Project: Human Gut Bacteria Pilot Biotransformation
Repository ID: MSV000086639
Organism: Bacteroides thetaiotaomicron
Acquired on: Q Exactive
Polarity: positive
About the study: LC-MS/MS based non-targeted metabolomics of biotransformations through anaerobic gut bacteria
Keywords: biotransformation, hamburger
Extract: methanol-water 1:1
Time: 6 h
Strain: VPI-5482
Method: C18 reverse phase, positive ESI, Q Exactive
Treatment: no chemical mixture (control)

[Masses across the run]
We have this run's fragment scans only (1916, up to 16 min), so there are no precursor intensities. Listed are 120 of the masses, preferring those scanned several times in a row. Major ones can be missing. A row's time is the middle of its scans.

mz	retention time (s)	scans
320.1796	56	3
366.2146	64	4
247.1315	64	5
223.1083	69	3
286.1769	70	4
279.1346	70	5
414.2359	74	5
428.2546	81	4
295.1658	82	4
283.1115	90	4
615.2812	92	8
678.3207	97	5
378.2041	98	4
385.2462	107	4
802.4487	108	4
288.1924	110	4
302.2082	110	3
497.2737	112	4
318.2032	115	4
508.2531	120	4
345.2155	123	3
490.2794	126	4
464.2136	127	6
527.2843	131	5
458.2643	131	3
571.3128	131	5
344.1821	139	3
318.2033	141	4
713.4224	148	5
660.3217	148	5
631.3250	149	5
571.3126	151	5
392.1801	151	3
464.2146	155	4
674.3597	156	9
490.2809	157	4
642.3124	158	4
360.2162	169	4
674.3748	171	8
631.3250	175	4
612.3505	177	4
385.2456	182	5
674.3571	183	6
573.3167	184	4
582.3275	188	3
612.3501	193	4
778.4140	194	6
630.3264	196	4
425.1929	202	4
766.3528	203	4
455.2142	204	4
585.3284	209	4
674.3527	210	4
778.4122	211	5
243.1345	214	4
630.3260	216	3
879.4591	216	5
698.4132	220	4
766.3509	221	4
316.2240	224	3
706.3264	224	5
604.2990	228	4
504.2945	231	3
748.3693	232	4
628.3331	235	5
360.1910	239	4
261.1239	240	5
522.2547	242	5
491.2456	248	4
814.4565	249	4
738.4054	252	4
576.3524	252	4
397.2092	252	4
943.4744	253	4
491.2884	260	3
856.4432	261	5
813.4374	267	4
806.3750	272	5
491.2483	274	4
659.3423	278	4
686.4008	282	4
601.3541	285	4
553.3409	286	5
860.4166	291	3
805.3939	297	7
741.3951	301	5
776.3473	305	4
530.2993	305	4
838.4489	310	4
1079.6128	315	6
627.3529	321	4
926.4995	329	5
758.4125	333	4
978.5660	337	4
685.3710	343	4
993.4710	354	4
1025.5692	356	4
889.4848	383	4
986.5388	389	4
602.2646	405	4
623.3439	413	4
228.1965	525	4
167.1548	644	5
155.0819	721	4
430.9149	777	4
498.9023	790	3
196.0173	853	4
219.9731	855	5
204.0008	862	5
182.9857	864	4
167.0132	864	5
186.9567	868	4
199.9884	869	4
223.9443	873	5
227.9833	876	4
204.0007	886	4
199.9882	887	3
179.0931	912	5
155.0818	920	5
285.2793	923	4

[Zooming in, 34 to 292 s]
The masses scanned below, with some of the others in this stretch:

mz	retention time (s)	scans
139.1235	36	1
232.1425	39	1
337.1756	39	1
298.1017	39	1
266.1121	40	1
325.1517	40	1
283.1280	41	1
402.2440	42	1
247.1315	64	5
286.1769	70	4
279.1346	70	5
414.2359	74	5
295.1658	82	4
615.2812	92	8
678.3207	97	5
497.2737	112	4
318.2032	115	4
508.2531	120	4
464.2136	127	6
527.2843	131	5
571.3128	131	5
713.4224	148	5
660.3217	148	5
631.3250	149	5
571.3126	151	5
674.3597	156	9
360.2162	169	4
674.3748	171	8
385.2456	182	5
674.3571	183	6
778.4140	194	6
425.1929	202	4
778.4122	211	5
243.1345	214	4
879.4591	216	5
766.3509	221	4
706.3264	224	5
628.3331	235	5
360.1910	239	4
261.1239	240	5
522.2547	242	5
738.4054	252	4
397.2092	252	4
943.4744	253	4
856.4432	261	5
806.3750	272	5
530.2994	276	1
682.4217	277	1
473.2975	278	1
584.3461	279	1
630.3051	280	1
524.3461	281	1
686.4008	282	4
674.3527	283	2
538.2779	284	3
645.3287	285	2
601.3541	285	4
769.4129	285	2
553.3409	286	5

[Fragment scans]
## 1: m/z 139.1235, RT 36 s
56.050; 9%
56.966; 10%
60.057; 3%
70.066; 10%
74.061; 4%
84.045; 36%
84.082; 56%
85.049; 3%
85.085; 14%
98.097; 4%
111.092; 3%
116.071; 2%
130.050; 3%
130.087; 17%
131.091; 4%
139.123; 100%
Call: Ion formula probably C8H15N2+.

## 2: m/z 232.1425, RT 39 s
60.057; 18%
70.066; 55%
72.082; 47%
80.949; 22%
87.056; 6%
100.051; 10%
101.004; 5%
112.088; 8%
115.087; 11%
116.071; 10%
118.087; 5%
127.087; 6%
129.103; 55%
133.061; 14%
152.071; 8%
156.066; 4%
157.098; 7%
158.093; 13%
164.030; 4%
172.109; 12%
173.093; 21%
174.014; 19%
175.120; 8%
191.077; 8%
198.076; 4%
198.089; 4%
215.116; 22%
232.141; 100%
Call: Ion C8H18N5O3+, likely [M+H]+ of C8H17N5O3; structure open. (p = 0.83).
Fragment ions:
  m/z 70.066 C4H8N+
  m/z 72.082 C4H10N+
  m/z 87.056 C3H7N2O+
  m/z 100.051 C3H6N3O+
  m/z 112.088 C5H10N3+
  m/z 115.087 C5H11N2O+
  m/z 116.071 C5H10NO2+
  m/z 118.087 C5H12NO2+
  m/z 127.087 C6H11N2O+
  m/z 129.103 C6H13N2O+
  m/z 133.061 C4H9N2O3+ (C4H9N3 lost)
  m/z 157.098 C7H13N2O2+ (CH5N3O lost)
  m/z 158.093 C6H12N3O2+ (C2H6N2O lost)
  m/z 172.109 C7H14N3O2+ (CH4N2O lost)
  m/z 173.093 C7H13N2O3+ (CH5N3 lost)
  m/z 175.120 C6H15N4O2+ (C2H3NO lost)
  m/z 232.141 precursor

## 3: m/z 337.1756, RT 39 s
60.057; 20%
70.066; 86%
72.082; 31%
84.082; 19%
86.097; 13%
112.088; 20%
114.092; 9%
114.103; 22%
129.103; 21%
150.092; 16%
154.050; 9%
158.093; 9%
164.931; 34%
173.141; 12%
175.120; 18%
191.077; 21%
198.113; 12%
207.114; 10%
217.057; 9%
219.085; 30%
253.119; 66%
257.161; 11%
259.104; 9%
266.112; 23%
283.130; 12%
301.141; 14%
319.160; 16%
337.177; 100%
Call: Fragments with one fitting formula: 158.093 C6H12N3O2+, 154.050 C7H8NO3+, 150.092 C9H12NO+, 129.103 C6H13N2O+, 114.103 C5H12N3+, 114.092 C6H12NO+, 86.097 C5H12N+, 84.082 C5H10N+, 72.082 C4H10N+, 70.066 C4H8N+. Commonly read as 86.097 (leucine or isoleucine immonium), 84.082 (lysine or pipecolate immonium), 70.066 (proline immonium), though other structures fit. Formula: undetermined. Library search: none.

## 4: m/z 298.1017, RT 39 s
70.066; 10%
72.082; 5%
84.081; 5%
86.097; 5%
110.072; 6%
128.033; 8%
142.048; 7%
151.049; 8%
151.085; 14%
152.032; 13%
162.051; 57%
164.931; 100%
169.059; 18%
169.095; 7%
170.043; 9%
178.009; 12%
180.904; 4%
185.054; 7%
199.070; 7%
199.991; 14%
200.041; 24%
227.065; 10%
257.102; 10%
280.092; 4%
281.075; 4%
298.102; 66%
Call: Losses from the precursor: C5H7NO3 to 169.059. Fragments with one fitting formula: 110.072 C5H8N3+, 86.097 C5H12N+, 72.082 C4H10N+, 70.066 C4H8N+. Formula: undetermined. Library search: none.

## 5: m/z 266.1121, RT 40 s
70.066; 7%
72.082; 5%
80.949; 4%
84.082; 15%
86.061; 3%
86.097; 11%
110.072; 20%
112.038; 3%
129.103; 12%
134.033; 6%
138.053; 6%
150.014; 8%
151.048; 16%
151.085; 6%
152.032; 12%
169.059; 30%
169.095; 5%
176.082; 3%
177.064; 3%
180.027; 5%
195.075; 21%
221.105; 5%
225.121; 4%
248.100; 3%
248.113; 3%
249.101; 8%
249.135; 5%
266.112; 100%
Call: Ion formula probably C10H17N3NaO4+. (p = 0.59).
Fragment ions:
  m/z 70.066 C4H8N+
  m/z 72.082 C4H10N+
  m/z 84.082 C5H10N+
  m/z 86.061 C4H8NO+
  m/z 86.097 C5H12N+
  m/z 110.072 C5H8N3+
  m/z 112.038 C3H7NNaO2+
  m/z 129.103 C6H13N2O+
  m/z 134.033 C4H5N3NaO+
  m/z 138.053 C5H9NNaO2+
  m/z 151.048 C5H8N2NaO2+
  m/z 151.085 C6H12N2NaO+
  m/z 152.032 C5H7NNaO3+
  m/z 169.059 C5H10N2NaO3+ (C5H7NO lost)
  m/z 169.095 C6H14N2NaO2+ (C4H3NO2 lost)
  m/z 176.082 C9H10N3O+
  m/z 177.064 C7H10N2NaO2+ (C3H7NO2 lost)
  m/z 180.027 C6H7NNaO4+ (C4H10N2 lost)
  m/z 195.075 C7H12N2NaO3+ (C3H5NO lost)
  m/z 248.100 C10H15N3NaO3+ (H2O lost)
  m/z 266.112 precursor

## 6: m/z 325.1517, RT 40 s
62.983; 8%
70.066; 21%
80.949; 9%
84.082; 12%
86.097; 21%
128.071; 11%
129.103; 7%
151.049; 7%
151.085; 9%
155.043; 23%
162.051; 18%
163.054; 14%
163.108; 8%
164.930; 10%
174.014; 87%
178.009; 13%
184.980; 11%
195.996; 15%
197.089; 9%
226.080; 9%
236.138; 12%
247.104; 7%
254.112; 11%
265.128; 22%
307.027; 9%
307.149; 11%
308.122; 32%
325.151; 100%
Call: Ion formula probably C14H21N4O5+. Another ion of the same compound would help confirm this. (p = 0.52).
Fragment ions:
  m/z 70.066 C4H8N+
  m/z 84.082 C5H10N+
  m/z 86.097 C5H12N+
  m/z 128.071 C6H10NO2+
  m/z 129.103 C6H13N2O+
  m/z 162.051 C4H8N3O4+
  m/z 163.108 C6H15N2O3+
  m/z 174.014 C4H4N3O5+
  m/z 197.089 C4H13N4O5+
  m/z 247.104 C8H15N4O5+ (C6H6 lost)
  m/z 325.151 precursor

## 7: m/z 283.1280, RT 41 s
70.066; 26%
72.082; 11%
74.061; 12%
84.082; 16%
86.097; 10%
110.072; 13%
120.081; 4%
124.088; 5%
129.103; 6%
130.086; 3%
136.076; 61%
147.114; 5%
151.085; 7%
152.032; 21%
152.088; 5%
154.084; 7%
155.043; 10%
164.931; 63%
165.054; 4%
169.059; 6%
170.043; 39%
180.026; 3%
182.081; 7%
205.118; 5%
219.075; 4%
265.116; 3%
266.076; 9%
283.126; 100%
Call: Ion formula probably C11H20N2NaO5+. (p = 0.54).
Fragment ions:
  m/z 70.066 C4H8N+
  m/z 72.082 C4H10N+
  m/z 74.061 C3H8NO+
  m/z 84.082 C5H10N+
  m/z 86.097 C5H12N+
  m/z 120.081 C8H10N+
  m/z 129.103 C6H13N2O+
  m/z 130.086 C6H12NO2+
  m/z 136.076 C8H10NO+
  m/z 147.114 C6H15N2O2+
  m/z 151.085 C6H12N2NaO+
  m/z 152.032 C5H7NNaO3+
  m/z 154.084 C6H13NNaO2+
  m/z 155.043 C4H8N2NaO3+
  m/z 165.054 C9H9O3+
  m/z 169.059 C5H10N2NaO3+
  m/z 170.043 C5H9NNaO4+
  m/z 180.026 C6H7NNaO4+
  m/z 182.081 C9H12NO3+
  m/z 205.118 C8H17N2O4+ (C3H3NaO lost)
  m/z 283.126 precursor

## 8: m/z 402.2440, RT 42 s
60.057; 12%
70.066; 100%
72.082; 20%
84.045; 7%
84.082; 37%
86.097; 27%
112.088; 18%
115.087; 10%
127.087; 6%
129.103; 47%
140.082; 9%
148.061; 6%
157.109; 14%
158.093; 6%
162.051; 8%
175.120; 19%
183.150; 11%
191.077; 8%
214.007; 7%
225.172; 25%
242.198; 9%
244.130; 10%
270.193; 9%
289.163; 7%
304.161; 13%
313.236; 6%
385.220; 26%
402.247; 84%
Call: Fragments with one fitting formula: 157.109 C6H13N4O+, 140.082 C6H10N3O+, 129.103 C6H13N2O+, 127.087 C6H11N2O+, 115.087 C5H11N2O+, 112.088 C5H10N3+, 86.097 C5H12N+, 84.082 C5H10N+, 84.045 C4H6NO+, 72.082 C4H10N+, 70.066 C4H8N+. Commonly read as 86.097 (leucine or isoleucine immonium), 84.082 (lysine or pipecolate immonium), 70.066 (proline immonium), though other structures fit. Formula: undetermined. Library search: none.

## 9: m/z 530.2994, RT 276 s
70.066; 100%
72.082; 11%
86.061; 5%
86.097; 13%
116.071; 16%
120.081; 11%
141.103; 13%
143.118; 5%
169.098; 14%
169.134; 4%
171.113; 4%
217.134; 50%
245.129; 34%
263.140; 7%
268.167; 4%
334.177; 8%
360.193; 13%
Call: Ion C27H40N5O6+, likely [M+H]+ of C27H39N5O6; structure open. (p = 0.89). Likely class: Polypeptides.
Fragment ions:
  m/z 70.066 C4H8N+
  m/z 72.082 C4H10N+
  m/z 86.061 C4H8NO+
  m/z 86.097 C5H12N+
  m/z 116.071 C5H10NO2+
  m/z 120.081 C8H10N+
  m/z 141.103 C7H13N2O+
  m/z 143.118 C7H15N2O+
  m/z 169.098 C8H13N2O2+
  m/z 169.134 C9H17N2O+
  m/z 171.113 C8H15N2O2+
  m/z 217.134 C13H17N2O+
  m/z 245.129 C14H17N2O2+
  m/z 263.140 C14H19N2O3+
  m/z 268.167 C13H22N3O3+
  m/z 334.177 C17H24N3O4+
  m/z 360.193 C19H26N3O4+

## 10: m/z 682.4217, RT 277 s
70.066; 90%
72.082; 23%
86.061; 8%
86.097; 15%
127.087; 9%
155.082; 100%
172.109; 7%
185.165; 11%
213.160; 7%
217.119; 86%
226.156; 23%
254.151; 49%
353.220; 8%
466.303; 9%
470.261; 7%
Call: Fragments with one fitting formula: 172.109 C7H14N3O2+, 155.082 C7H11N2O2+, 127.087 C6H11N2O+, 86.097 C5H12N+, 86.061 C4H8NO+, 72.082 C4H10N+, 70.066 C4H8N+. Commonly read as 86.097 (leucine or isoleucine immonium), 70.066 (proline immonium), though other structures fit. Formula: undetermined. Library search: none.

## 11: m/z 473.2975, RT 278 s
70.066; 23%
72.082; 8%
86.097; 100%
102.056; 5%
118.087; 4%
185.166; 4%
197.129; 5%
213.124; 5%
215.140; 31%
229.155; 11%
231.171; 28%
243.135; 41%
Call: Ion C22H41N4O7+, likely [M+H]+ of C22H40N4O7; structure open. (p = 0.71).
Fragment ions:
  m/z 70.066 C4H8N+
  m/z 72.082 C4H10N+
  m/z 86.097 C5H12N+
  m/z 102.056 C4H8NO2+
  m/z 118.087 C5H12NO2+
  m/z 185.166 C10H21N2O+
  m/z 197.129 C10H17N2O2+
  m/z 213.124 C10H17N2O3+
  m/z 215.140 C10H19N2O3+
  m/z 229.155 C11H21N2O3+
  m/z 231.171 C11H23N2O3+
  m/z 243.135 C11H19N2O4+

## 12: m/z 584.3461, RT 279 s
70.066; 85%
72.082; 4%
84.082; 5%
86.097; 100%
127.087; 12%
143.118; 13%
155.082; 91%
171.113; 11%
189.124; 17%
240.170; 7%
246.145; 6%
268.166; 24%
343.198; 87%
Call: Fragments with one fitting formula: 155.082 C7H11N2O2+, 143.118 C7H15N2O+, 127.087 C6H11N2O+, 86.097 C5H12N+, 70.066 C4H8N+. Commonly read as 86.097 (leucine or isoleucine immonium), 70.066 (proline immonium), though other structures fit. Ranked ion formulas (unconfirmed): C31H46N5O6+ 0.09. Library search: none.

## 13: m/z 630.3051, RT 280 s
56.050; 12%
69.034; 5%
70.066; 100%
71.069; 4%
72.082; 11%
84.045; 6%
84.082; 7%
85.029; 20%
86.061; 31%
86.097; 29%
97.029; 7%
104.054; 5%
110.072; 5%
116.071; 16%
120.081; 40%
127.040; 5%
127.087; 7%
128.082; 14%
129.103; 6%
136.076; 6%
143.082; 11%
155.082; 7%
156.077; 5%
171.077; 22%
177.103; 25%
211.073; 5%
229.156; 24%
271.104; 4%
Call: Fragments with one fitting formula: 171.077 C7H11N2O3+, 156.077 C6H10N3O2+, 155.082 C7H11N2O2+, 143.082 C6H11N2O2+, 136.076 C8H10NO+, 129.103 C6H13N2O+, 128.082 C5H10N3O+, 127.087 C6H11N2O+, 120.081 C8H10N+, 116.071 C5H10NO2+, 97.029 C5H5O2+, 86.097 C5H12N+, 86.061 C4H8NO+, 85.029 C4H5O2+, 84.082 C5H10N+, 84.045 C4H6NO+, 72.082 C4H10N+, 70.066 C4H8N+. Commonly read as 120.081 (phenylalanine immonium), 86.097 (leucine or isoleucine immonium), 70.066 (proline immonium), though other structures fit. Formula: undetermined. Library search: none.

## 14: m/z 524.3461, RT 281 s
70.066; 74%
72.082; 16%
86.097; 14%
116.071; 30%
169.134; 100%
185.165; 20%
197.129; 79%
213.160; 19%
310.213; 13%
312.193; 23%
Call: [M+H]+ of C26H45N5O6; a weak lead is CC(C)CC(NC(=O)C(N)C(C)C)C(=O)N1CCCC1C(=O)NC(C(=O)N1CCCC1C(=O)O)C(C)C or something close to it. (p = 0.61).
Fragment ions:
  m/z 70.066 C4H8N+
  m/z 72.082 C4H10N+
  m/z 86.097 C5H12N+
  m/z 116.071 C5H10NO2+
  m/z 169.134 C9H17N2O+
  m/z 185.165 C10H21N2O+
  m/z 197.129 C10H17N2O2+
  m/z 213.160 C11H21N2O2+
  m/z 310.213 C16H28N3O3+
  m/z 312.193 C15H26N3O4+

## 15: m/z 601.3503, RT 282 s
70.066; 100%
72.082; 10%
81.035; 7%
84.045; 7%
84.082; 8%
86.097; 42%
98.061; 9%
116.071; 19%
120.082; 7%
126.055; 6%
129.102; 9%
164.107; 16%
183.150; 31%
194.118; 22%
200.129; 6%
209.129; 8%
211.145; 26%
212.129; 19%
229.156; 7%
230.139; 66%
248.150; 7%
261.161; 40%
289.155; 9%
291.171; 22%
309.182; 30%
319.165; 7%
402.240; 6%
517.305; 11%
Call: Fragments with one fitting formula: 129.102 C6H13N2O+, 126.055 C6H8NO2+, 120.082 C8H10N+, 116.071 C5H10NO2+, 98.061 C5H8NO+, 86.097 C5H12N+, 84.082 C5H10N+, 84.045 C4H6NO+, 81.035 C5H5O+, 72.082 C4H10N+, 70.066 C4H8N+. Commonly read as 86.097 (leucine or isoleucine immonium), 70.066 (proline immonium), though other structures fit. Ranked ion formulas (unconfirmed): C33H49N2O8+ 0.27. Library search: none.

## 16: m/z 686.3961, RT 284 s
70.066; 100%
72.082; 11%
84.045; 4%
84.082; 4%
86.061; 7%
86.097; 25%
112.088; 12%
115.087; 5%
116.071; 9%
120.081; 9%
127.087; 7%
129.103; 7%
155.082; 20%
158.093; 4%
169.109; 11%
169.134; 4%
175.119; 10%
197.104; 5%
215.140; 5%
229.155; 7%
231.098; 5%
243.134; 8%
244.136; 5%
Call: Fragments with one fitting formula: 169.109 C7H13N4O+, 155.082 C7H11N2O2+, 129.103 C6H13N2O+, 127.087 C6H11N2O+, 120.081 C8H10N+, 116.071 C5H10NO2+, 115.087 C5H11N2O+, 112.088 C5H10N3+, 86.097 C5H12N+, 86.061 C4H8NO+, 72.082 C4H10N+, 70.066 C4H8N+. Commonly read as 86.097 (leucine or isoleucine immonium), 70.066 (proline immonium), though other structures fit. Formula: undetermined. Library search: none.

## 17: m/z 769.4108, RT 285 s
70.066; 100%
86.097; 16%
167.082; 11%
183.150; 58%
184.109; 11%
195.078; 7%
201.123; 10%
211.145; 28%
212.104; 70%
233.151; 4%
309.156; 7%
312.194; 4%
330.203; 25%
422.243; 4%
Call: Ion C34H57N8O12+, likely [M+H]+ of C34H56N8O12; structure open. (p = 0.80).
Fragment ions:
  m/z 70.066 C4H8N+
  m/z 86.097 C5H12N+
  m/z 167.082 C8H11N2O2+
  m/z 183.150 C10H19N2O+
  m/z 184.109 C8H14N3O2+
  m/z 195.078 C9H11N2O3+
  m/z 201.123 C9H17N2O3+
  m/z 211.145 C11H19N2O2+
  m/z 212.104 C9H14N3O3+
  m/z 330.203 C15H28N3O5+

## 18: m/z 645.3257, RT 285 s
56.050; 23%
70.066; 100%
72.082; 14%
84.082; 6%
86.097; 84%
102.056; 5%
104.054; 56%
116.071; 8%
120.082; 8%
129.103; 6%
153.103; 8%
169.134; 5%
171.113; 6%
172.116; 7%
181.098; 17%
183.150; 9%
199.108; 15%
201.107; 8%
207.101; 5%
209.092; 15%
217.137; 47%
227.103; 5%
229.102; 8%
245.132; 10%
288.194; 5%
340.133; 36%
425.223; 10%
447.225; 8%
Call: Ion formula probably C28H49N6O9S+. (p = 0.59).
Structure candidates for C28H48N6O9S [M+H]+, most likely first:
  CCC(C)C(NC(=O)C(CCSC)NC(=O)C1CCCN1C(=O)C(N)CCC(=O)O)C(=O)NCC(=O)NC(C(=O)O)C(C)C, p=0.19
  not listed, p=0.81
Fragment ions:
  m/z 56.050 C3H6N+
  m/z 70.066 C4H8N+
  m/z 72.082 C4H10N+
  m/z 84.082 C5H10N+
  m/z 86.097 C5H12N+
  m/z 102.056 C4H8NO2+
  m/z 104.054 C4H10NS+
  m/z 116.071 C5H10NO2+
  m/z 120.082 C8H10N+
  m/z 129.103 C6H13N2O+
  m/z 153.103 C8H13N2O+
  m/z 169.134 C9H17N2O+
  m/z 171.113 C8H15N2O2+
  m/z 172.116 C9H18NS+
  m/z 181.098 C9H13N2O2+
  m/z 183.150 C10H19N2O+
  m/z 199.108 C9H15N2O3+
  m/z 201.107 C9H17N2OS+
  m/z 209.092 C10H13N2O3+
  m/z 217.137 C10H21N2OS+
  m/z 227.103 C10H15N2O4+
  m/z 245.132 C11H21N2O2S+
  m/z 288.194 C13H26N3O4+

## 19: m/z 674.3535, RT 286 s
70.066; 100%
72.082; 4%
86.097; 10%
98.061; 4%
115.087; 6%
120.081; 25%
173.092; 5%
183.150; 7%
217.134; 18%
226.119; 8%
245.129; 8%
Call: [M+H]+ of C32H47N7O9; a weak lead is CC(C)C(NC(=O)C(CO)NC(=O)C(CCC(N)=O)NC(=O)C1CCCN1C(=O)C1CCCN1C(=O)C(N)Cc1ccccc1)C(=O)O or something close to it. (p = 0.69). Likely class: Polypeptides.
Fragment ions:
  m/z 70.066 C4H8N+
  m/z 72.082 C4H10N+
  m/z 86.097 C5H12N+
  m/z 98.061 C5H8NO+
  m/z 115.087 C5H11N2O+
  m/z 120.081 C8H10N+
  m/z 173.092 C7H13N2O3+
  m/z 183.150 C10H19N2O+
  m/z 217.134 C13H17N2O+
  m/z 226.119 C10H16N3O3+
  m/z 245.129 C14H17N2O2+

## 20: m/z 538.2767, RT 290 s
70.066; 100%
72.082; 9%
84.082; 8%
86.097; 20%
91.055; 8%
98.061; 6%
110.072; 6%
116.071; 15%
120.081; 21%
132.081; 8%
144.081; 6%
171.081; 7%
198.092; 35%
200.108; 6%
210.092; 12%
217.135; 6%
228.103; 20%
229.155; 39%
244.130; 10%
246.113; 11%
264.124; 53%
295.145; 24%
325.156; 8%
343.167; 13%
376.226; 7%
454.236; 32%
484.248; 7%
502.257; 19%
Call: Ion formula probably C26H40N3O9+. (p = 0.58).
Structure candidates for C26H39N3O9 [M+H]+, most likely first:
  CC(C)CC(NC(=O)C1CCCN1C(=O)C(Cc1ccccc1)NCC(=O)C(O)C(O)C(O)CO)C(=O)O (in silico), p=0.06
  CCC(C)C(NC(=O)C1CCCN1C(=O)C(Cc1ccccc1)NCC(=O)C(O)C(O)C(O)CO)C(=O)O (in silico), p=0.05
  not listed, p=0.89
Fragment ions:
  m/z 70.066 C4H8N+
  m/z 72.082 C4H10N+
  m/z 84.082 C5H10N+
  m/z 86.097 C5H12N+
  m/z 91.055 C7H7+
  m/z 98.061 C5H8NO+
  m/z 110.072 C5H8N3+
  m/z 116.071 C5H10NO2+
  m/z 120.081 C8H10N+
  m/z 132.081 C9H10N+
  m/z 144.081 C10H10N+
  m/z 171.081 C12H11O+
  m/z 198.092 C13H12NO+
  m/z 200.108 C13H14NO+
  m/z 210.092 C14H12NO+
  m/z 217.135 C13H17N2O+
  m/z 228.103 C14H14NO2+
  m/z 229.155 C11H21N2O3+
  m/z 244.130 C10H18N3O4+
  m/z 246.113 C14H16NO3+
  m/z 264.124 C14H18NO4+
  m/z 295.145 C18H19N2O2+
  m/z 343.167 C19H23N2O4+
  m/z 454.236 C25H32N3O5+
  m/z 484.248 C26H34N3O6+ (3 H2O lost)
  m/z 502.257 C26H36N3O7+ (2 H2O lost)

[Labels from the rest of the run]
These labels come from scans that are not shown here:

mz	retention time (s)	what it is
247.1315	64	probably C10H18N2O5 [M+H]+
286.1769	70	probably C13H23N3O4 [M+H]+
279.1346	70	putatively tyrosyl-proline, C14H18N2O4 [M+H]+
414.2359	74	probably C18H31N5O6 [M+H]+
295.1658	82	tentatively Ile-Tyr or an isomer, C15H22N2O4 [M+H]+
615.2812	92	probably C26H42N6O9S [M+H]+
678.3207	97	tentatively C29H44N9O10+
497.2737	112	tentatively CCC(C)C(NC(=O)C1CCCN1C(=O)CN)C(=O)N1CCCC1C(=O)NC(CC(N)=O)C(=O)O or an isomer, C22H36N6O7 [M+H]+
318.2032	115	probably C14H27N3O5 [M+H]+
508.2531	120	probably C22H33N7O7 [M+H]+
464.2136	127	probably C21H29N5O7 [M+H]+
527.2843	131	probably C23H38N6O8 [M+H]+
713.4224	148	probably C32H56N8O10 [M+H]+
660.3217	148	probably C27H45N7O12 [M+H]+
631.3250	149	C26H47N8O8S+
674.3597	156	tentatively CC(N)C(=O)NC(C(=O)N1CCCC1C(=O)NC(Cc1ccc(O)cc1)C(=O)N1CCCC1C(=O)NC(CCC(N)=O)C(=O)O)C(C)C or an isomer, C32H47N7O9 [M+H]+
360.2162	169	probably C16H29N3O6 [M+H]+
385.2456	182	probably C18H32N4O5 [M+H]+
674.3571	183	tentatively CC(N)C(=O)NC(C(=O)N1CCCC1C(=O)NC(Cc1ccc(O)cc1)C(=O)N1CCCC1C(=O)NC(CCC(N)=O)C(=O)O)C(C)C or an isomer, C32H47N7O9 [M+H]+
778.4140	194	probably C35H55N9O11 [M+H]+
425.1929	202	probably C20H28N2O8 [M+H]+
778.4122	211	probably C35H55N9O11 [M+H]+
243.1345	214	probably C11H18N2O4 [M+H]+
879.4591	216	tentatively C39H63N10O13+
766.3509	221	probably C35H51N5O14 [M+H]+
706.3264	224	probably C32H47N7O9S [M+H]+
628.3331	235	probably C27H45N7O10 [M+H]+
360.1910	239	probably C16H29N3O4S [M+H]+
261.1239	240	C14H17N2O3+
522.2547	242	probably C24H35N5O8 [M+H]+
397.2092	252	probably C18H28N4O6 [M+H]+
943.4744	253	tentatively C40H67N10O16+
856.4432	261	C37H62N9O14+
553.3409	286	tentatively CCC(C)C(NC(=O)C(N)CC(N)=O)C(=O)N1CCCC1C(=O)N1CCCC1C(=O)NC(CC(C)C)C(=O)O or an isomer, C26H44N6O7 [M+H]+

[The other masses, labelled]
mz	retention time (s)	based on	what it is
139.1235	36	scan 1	tentatively C8H15N2+
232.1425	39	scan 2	probably C8H17N5O3 [M+H]+
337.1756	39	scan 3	unknown
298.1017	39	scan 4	unknown
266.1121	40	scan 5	tentatively C10H17N3NaO4+
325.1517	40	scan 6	tentatively C14H21N4O5+
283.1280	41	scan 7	tentatively C11H20N2NaO5+
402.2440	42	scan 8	unknown
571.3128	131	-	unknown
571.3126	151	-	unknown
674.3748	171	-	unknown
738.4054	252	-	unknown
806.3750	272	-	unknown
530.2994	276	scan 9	probably C27H39N5O6 [M+H]+
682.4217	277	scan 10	unknown
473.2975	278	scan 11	probably C22H40N4O7 [M+H]+
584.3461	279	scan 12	unknown
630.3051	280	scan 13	unknown
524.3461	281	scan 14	tentatively CC(C)CC(NC(=O)C(N)C(C)C)C(=O)N1CCCC1C(=O)NC(C(=O)N1CCCC1C(=O)O)C(C)C or an isomer, C26H45N5O6 [M+H]+
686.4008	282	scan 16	unknown
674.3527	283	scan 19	tentatively CC(C)C(NC(=O)C(CO)NC(=O)C(CCC(N)=O)NC(=O)C1CCCN1C(=O)C1CCCN1C(=O)C(N)Cc1ccccc1)C(=O)O or an isomer, C32H47N7O9 [M+H]+
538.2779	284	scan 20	tentatively C26H40N3O9+
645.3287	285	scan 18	tentatively C28H49N6O9S+
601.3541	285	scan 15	unknown
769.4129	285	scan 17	probably C34H56N8O12 [M+H]+